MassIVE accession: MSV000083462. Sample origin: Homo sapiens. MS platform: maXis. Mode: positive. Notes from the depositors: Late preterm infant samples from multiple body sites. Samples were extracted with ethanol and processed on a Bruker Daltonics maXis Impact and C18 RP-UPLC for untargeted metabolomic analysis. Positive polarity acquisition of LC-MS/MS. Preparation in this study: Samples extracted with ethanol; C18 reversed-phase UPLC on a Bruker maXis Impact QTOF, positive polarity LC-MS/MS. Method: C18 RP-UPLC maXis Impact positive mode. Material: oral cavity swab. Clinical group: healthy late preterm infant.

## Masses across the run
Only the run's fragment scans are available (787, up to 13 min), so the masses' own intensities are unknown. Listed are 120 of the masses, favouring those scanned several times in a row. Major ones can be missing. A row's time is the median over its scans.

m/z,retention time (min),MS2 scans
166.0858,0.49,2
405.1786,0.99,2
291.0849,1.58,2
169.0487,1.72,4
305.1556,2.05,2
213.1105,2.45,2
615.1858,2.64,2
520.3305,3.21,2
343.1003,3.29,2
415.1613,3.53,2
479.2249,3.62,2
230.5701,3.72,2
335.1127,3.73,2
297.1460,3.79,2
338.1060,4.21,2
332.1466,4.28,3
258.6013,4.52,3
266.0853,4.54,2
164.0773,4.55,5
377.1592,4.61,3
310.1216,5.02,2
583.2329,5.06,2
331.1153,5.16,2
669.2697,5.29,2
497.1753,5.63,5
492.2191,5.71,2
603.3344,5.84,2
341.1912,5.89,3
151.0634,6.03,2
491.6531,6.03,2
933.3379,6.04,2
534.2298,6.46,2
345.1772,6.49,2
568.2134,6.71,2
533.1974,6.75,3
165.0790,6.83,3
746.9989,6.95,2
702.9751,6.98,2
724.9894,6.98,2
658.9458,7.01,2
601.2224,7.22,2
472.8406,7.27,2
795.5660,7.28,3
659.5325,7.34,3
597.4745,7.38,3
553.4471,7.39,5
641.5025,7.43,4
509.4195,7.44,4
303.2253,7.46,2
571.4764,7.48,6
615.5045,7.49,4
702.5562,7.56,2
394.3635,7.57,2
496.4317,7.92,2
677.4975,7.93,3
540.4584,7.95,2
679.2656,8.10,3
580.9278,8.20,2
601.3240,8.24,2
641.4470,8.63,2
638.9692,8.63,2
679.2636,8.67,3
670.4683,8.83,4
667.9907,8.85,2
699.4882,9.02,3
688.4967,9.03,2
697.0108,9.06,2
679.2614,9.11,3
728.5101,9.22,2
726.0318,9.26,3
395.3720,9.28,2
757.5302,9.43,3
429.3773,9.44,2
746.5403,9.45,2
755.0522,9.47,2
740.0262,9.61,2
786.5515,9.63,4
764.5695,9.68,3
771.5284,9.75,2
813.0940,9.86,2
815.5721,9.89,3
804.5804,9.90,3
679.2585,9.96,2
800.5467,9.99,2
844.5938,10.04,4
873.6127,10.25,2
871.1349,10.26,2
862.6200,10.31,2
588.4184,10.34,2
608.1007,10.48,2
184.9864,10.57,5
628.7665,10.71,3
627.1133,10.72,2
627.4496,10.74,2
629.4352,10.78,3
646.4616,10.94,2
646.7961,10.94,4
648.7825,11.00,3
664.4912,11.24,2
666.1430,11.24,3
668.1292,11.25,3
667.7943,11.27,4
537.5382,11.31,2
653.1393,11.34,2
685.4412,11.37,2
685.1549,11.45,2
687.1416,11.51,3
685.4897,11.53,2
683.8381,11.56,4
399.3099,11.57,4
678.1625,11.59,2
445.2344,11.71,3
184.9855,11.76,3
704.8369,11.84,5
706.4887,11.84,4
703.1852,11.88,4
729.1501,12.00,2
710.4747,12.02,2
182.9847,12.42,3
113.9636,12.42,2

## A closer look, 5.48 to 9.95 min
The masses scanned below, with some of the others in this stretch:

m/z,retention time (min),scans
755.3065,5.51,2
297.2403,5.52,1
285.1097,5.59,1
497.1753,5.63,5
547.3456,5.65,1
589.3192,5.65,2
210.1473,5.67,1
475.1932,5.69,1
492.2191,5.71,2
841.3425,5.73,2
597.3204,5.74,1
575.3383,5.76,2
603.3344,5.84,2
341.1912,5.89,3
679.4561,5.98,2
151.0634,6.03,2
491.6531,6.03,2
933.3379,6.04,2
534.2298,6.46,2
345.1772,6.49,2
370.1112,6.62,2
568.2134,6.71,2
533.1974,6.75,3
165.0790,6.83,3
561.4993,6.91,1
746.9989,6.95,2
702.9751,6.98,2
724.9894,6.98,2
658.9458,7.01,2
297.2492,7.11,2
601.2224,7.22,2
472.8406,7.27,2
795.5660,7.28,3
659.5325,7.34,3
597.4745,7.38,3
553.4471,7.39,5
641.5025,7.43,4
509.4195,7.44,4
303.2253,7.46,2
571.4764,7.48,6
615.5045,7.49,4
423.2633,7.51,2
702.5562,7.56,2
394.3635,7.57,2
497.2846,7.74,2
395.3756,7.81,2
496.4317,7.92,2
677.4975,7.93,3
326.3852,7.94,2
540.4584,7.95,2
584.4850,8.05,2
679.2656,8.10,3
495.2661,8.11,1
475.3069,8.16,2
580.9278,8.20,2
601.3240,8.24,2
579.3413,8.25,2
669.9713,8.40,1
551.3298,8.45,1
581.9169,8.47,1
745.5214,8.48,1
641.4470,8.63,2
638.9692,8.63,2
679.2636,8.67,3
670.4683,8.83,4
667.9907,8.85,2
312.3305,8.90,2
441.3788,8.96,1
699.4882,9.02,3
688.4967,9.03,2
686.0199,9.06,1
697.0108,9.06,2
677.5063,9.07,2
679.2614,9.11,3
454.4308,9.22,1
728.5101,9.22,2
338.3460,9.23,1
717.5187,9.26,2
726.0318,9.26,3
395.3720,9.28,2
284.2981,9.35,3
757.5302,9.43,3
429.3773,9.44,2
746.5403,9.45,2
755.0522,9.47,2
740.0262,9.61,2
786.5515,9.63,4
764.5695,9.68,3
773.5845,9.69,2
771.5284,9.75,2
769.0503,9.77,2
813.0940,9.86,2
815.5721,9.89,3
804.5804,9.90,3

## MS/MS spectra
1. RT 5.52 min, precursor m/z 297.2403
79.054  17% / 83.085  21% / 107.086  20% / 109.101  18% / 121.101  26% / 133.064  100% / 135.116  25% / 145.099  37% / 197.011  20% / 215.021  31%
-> Tentative composition C18H33O3+.
Annotated peaks:
- 145.099 C11H13+
- 135.116 C10H15+ (loss of C8H18O3)
- 133.064 C9H9O+
- 121.101 C9H13+ (loss of C9H20O3)
- 109.101 C8H13+ (loss of C10H20O3)
- 107.086 C8H11+ (loss of C10H22O3)
- 83.085 C6H11+
- 79.054 C6H7+

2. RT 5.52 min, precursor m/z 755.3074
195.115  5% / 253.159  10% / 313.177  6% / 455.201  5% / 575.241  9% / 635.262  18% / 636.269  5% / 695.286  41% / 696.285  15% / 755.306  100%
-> Neutral losses: C2H4O2 to 695.286, C6H12O6 to 575.241.

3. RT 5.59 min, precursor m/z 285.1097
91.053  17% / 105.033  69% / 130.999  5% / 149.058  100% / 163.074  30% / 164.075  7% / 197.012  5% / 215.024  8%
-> Ion C17H17O4+, likely [M+H]+ of C17H16O4; structure open. This scan alone may not settle the call.
Annotated peaks:
- 163.074 C10H11O2+ (loss of C7H6O2)
- 149.058 C9H9O2+ (loss of C8H8O2)
- 105.033 C7H5O+ (loss of C10H12O3)
- 91.053 C7H7+ (loss of C10H10O4)
Structure candidates for C17H16O4 [M+H]+, most likely first:
- 0.38 2-(2-phenylacetyl)oxyethyl benzoate, O=C(Cc1ccccc1)OCCOC(=O)c1ccccc1
- 0.62 none of these

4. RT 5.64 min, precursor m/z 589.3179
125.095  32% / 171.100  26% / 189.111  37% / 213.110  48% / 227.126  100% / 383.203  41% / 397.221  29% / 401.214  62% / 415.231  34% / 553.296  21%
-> Tentative composition C29H49O12+.
Annotated peaks:
- 553.296 C29H45O10+ (loss of 2 H2O)
- 415.231 C21H35O8+ (loss of C8H14O4)
- 401.214 C20H33O8+ (loss of C9H16O4)
- 397.221 C21H33O7+ (loss of C8H16O5)
- 383.203 C20H31O7+
- 227.126 C12H19O4+
- 213.110 C11H17O4+
- 189.111 C9H17O4+
- 171.100 C9H15O3+
- 125.095 C8H13O+

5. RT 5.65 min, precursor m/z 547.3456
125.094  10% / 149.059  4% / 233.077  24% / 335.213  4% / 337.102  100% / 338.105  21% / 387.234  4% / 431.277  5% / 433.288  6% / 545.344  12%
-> Tentative composition C28H51O10+. This scan alone may not settle the call. Some main peaks are unassigned, so the spectrum may be mixed.

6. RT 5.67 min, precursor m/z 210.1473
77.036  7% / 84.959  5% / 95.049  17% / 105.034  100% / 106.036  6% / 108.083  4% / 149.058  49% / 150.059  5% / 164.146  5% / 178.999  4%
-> Tentative composition C12H20NO2+. This scan alone may not settle the call.
Annotated peaks:
- 105.034 C7H5O+
- 95.049 C6H7O+ (loss of C6H13NO)

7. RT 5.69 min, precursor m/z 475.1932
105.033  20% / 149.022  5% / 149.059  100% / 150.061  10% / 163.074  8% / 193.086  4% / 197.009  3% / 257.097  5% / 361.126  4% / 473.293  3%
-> Ion C25H31O9+, likely [M+H]+ of C25H30O9; structure open. Another ion of the same compound would help confirm this.
Annotated peaks:
- 361.126 C19H21O7+ (loss of C6H10O2)
- 163.074 C10H11O2+
- 149.059 C9H9O2+
- 149.022 C8H5O3+
- 105.033 C7H5O+

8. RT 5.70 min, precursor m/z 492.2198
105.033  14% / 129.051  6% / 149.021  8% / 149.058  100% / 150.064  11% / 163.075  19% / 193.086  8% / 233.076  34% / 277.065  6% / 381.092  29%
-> Comes out with scan 7, and together they fit one molecule, C25H30O9, as [M+H]+ there and [M+NH4]+ here. So this ion is probably C25H34NO9+.
Annotated peaks:
- 193.086 C11H13O3+
- 163.075 C10H11O2+
- 149.058 C9H9O2+
- 105.033 C7H5O+

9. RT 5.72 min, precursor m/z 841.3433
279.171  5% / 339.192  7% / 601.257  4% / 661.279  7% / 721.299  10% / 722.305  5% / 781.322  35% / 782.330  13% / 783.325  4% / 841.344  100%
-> Neutral losses: C2H4O2 to 781.322, C6H12O6 to 661.279.

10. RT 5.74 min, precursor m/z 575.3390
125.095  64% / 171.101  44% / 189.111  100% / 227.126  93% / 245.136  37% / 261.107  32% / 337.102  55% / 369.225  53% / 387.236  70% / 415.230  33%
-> Tentative composition C29H51O11+.
Annotated peaks:
- 415.230 C21H35O8+ (loss of C8H16O3)
- 387.236 C20H35O7+ (loss of C9H16O4)
- 369.225 C20H33O6+
- 245.136 C12H21O5+
- 227.126 C12H19O4+
- 189.111 C9H17O4+
- 171.101 C9H15O3+
- 125.095 C8H13O+

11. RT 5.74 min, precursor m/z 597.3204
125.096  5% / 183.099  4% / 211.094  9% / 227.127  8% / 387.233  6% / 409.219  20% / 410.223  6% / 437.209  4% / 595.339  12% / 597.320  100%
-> Tentative composition C29H50NaO11+.
Annotated peaks:
- 597.320 C29H50NaO11+ (precursor)
- 437.209 C21H34NaO8+ (loss of C8H16O3)
- 227.127 C12H19O4+
- 125.096 C8H13O+

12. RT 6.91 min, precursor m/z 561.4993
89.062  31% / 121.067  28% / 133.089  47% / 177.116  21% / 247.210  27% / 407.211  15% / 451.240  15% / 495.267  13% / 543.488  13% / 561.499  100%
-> Neutral losses: H2O to 543.488.

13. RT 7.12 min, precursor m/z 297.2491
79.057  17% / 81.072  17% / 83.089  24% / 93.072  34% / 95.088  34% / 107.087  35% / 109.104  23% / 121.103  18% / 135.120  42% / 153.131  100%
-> No annotation.

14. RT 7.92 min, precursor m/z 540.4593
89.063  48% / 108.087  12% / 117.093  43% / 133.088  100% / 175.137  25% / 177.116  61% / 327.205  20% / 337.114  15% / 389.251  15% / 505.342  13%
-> Tentative composition C32H62NO5+. This scan alone may not settle the call.

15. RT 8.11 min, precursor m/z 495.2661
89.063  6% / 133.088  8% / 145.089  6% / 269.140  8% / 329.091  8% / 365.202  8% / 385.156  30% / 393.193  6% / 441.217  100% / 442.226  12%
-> Tentative composition C30H40O4P+. This scan alone may not settle the call.
Annotated peaks:
- 442.226 C26H35O4P+•
- 441.217 C26H34O4P+ (loss of C4H6)
- 385.156 C22H26O4P+ (loss of C8H14)
- 329.091 C18H18O4P+ (loss of C12H22)
Structure candidates for C30H39O4P [M+H]+, most likely first:
- 0.22 tris(4-tert-butylphenyl) phosphate, CC(C)(C)c1ccc(OP(=O)(Oc2ccc(C(C)(C)C)cc2)Oc2ccc(C(C)(C)C)cc2)cc1
- 0.08 tris[4-(2-methylpropyl)phenyl] phosphate, CC(C)Cc1ccc(OP(=O)(Oc2ccc(CC(C)C)cc2)Oc2ccc(CC(C)C)cc2)cc1
- 0.03 Tris(tert-butylphenyl) phosphate, CC(C)(C)c1ccccc1OP(=O)(Oc1ccccc1C(C)(C)C)Oc1ccccc1C(C)(C)C
- 0.67 none of these

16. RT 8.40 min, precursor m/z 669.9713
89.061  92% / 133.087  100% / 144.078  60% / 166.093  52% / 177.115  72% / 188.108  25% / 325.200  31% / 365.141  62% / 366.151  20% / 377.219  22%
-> Not annotated.

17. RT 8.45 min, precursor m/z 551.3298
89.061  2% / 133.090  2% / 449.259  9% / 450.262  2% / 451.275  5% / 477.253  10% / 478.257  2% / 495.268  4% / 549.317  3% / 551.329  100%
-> Tentative composition C33H44FN2O4+. This scan alone may not settle the call.
Annotated peaks:
- 551.329 C33H44FN2O4+ (precursor)
- 477.253 C29H34FN2O3+ (loss of C4H10O)
Structure candidates for C33H43FN2O4 [M+H]+, most likely first:
- 0.27 Cc1nc2c(cc(C3CCC(C)(C)CC3)n2C)c(-c2cc(F)c3c(c2C)CCCO3)c1C(OC(C)(C)C)C(=O)O
- 0.73 none of these

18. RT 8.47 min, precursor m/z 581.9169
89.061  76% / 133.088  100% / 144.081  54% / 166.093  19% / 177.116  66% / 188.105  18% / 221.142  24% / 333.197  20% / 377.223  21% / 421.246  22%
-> Fragments with one fitting formula: 144.081 C10H10N+.

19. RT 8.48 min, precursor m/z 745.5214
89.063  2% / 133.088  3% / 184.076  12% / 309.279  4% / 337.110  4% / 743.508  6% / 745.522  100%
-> A weak lead: SM 38:8;O2, C43H73N2O6P, [M+H]+.
Annotated peaks:
- 745.522 C43H74N2O6P+ (precursor)
- 309.279 C20H37O2+
- 184.076 C12H10NO+

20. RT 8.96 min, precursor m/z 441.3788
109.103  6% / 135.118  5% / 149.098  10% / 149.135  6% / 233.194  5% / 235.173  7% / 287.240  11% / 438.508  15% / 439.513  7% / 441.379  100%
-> Unknown.

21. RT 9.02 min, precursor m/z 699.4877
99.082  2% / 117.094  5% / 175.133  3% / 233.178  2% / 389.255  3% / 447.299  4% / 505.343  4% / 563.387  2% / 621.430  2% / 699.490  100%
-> Tentative composition C39H72O8P+. Another ion of the same compound would help confirm this.

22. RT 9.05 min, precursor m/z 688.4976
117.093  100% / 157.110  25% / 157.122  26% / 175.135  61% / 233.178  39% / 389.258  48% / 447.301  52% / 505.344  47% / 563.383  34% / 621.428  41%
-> Tentative composition C37H70NO10+. Another ion of the same compound would help confirm this.

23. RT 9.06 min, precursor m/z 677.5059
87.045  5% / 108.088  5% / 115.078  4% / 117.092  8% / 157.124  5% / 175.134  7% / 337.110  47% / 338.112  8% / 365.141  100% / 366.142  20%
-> Tentative composition C37H70N2NaO7+. This scan alone may not settle the call.

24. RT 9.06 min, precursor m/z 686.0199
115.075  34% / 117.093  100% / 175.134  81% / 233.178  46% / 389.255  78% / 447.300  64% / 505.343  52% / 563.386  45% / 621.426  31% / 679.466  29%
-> No confident match or formula.

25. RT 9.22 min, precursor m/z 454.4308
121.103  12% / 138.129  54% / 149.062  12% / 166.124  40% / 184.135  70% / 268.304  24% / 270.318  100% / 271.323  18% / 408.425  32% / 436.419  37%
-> Neutral losses: H2O to 436.419, CH2O2 to 408.425.

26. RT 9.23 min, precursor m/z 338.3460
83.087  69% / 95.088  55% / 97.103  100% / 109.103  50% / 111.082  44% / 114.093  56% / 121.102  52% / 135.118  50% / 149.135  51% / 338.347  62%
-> Unassigned.

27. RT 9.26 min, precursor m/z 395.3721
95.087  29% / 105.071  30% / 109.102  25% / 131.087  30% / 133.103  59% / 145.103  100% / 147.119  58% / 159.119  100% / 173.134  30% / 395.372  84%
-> No annotation.

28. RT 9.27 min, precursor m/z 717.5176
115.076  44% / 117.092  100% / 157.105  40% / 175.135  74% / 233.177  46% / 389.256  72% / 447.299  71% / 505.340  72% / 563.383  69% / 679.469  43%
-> No annotation.

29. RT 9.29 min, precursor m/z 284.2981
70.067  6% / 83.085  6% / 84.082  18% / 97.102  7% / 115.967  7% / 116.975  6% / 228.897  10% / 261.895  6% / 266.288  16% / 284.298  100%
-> Reads as inorganic or metal-containing ion. This scan alone may not settle the call.

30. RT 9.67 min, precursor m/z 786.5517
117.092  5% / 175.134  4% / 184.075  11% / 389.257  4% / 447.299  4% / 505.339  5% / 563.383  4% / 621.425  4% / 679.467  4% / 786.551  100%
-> No annotation.

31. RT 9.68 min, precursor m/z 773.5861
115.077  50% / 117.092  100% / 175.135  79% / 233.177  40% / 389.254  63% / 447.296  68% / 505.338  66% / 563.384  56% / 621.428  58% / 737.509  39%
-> Not annotated.

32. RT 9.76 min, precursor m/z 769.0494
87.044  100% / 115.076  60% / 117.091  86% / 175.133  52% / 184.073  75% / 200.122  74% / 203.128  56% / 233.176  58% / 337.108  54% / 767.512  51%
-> Fragments with one fitting formula: 117.091 C6H13O2+, 87.044 C4H7O2+.

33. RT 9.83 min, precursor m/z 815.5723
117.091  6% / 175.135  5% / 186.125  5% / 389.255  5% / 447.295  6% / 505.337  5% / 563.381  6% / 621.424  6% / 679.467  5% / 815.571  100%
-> Fragments with one fitting formula: 117.091 C6H13O2+.

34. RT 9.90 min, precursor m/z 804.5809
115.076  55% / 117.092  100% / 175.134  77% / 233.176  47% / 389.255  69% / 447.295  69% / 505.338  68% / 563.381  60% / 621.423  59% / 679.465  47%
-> Not annotated.

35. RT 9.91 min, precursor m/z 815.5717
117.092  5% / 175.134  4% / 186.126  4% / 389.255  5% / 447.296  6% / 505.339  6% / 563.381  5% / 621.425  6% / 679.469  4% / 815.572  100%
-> Not annotated.

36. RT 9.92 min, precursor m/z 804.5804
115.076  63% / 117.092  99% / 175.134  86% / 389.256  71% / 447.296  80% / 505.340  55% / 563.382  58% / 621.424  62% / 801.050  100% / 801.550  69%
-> Not annotated.

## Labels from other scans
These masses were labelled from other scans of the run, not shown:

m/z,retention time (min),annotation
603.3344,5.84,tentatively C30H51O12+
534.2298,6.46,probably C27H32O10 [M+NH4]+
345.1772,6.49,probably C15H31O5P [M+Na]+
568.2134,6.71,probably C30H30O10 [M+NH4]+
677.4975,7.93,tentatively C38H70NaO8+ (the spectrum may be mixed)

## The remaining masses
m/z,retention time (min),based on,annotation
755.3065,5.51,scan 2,unassigned
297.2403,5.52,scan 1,tentatively C18H33O3+
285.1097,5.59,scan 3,probably C17H16O4 [M+H]+
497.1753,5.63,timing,probably [M+Na]+ of the molecule that gives 475.1932 (C25H30O9)
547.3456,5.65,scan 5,tentatively C28H51O10+ (the spectrum may be mixed)
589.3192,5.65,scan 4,tentatively C29H49O12+
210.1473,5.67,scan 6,tentatively C12H20NO2+
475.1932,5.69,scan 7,probably C25H30O9 [M+H]+
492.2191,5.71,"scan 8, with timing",probably [M+NH4]+ of the molecule that gives 475.1932 (C25H30O9)
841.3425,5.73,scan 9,unassigned
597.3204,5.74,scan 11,tentatively C29H50NaO11+
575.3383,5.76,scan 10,tentatively C29H51O11+
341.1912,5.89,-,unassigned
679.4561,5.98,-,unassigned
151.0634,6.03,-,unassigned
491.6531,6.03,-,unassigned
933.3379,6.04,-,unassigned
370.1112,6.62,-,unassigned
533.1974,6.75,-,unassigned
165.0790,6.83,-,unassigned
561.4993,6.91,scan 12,unassigned
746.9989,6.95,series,"likely an ethoxylated polymer, in a series 44.026 Da apart in neutral mass"
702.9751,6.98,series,"likely an ethoxylated polymer, in a series 44.026 Da apart in neutral mass"
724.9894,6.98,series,"likely an ethoxylated polymer, in a series 44.026 Da apart in neutral mass"
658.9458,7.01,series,"likely an ethoxylated polymer, in a series 44.026 Da apart in neutral mass"
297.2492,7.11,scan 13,unassigned
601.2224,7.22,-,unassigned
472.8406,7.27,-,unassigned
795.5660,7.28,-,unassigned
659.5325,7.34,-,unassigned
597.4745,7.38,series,"likely an ethoxylated polymer, in a series 44.026 Da apart in neutral mass"
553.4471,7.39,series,"likely an ethoxylated polymer, in a series 44.026 Da apart in neutral mass"
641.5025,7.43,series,"likely an ethoxylated polymer, in a series 44.026 Da apart in neutral mass"
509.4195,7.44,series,"likely an ethoxylated polymer, in a series 44.026 Da apart in neutral mass"
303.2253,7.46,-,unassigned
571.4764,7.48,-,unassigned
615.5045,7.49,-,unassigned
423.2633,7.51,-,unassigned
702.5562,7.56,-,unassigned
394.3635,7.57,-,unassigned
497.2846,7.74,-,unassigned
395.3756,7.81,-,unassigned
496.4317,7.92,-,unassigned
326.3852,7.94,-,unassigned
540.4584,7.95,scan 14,tentatively C32H62NO5+
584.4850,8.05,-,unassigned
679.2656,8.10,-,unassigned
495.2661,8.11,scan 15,tentatively C30H40O4P+
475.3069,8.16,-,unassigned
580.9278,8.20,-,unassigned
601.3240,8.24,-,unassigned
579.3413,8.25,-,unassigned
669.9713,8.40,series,"likely an ethoxylated polymer, in a series 44.026 Da apart in neutral mass"
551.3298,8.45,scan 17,tentatively C33H44FN2O4+
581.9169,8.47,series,"likely an ethoxylated polymer, in a series 44.026 Da apart in neutral mass"
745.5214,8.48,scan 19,"tentatively SM 38:8;O2, C43H73N2O6P [M+H]+"
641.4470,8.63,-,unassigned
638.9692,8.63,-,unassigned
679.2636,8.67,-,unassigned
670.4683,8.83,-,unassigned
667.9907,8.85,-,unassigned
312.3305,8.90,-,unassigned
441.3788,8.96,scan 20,unassigned
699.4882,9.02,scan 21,tentatively C39H72O8P+
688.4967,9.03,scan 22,tentatively C37H70NO10+
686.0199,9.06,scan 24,unassigned
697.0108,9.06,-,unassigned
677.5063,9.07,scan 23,tentatively C37H70N2NaO7+
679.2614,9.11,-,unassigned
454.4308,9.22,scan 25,unassigned
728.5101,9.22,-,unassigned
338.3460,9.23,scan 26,unassigned
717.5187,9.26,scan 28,unassigned
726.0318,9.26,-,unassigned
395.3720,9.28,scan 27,unassigned
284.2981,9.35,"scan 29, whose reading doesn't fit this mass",unassigned
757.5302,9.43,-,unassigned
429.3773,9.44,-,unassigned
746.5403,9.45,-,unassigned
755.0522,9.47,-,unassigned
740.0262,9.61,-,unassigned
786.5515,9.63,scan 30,unassigned
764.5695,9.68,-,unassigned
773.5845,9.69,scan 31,unassigned
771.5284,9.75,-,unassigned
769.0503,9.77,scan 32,unassigned
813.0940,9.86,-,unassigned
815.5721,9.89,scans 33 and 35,unassigned
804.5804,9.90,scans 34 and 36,unassigned

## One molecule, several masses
- At 5.69 min, 3 masses probably come from one molecule, C25H30O9: 475.1932 [M+H]+, 497.1753 [M+Na]+ and 492.2191 [M+NH4]+.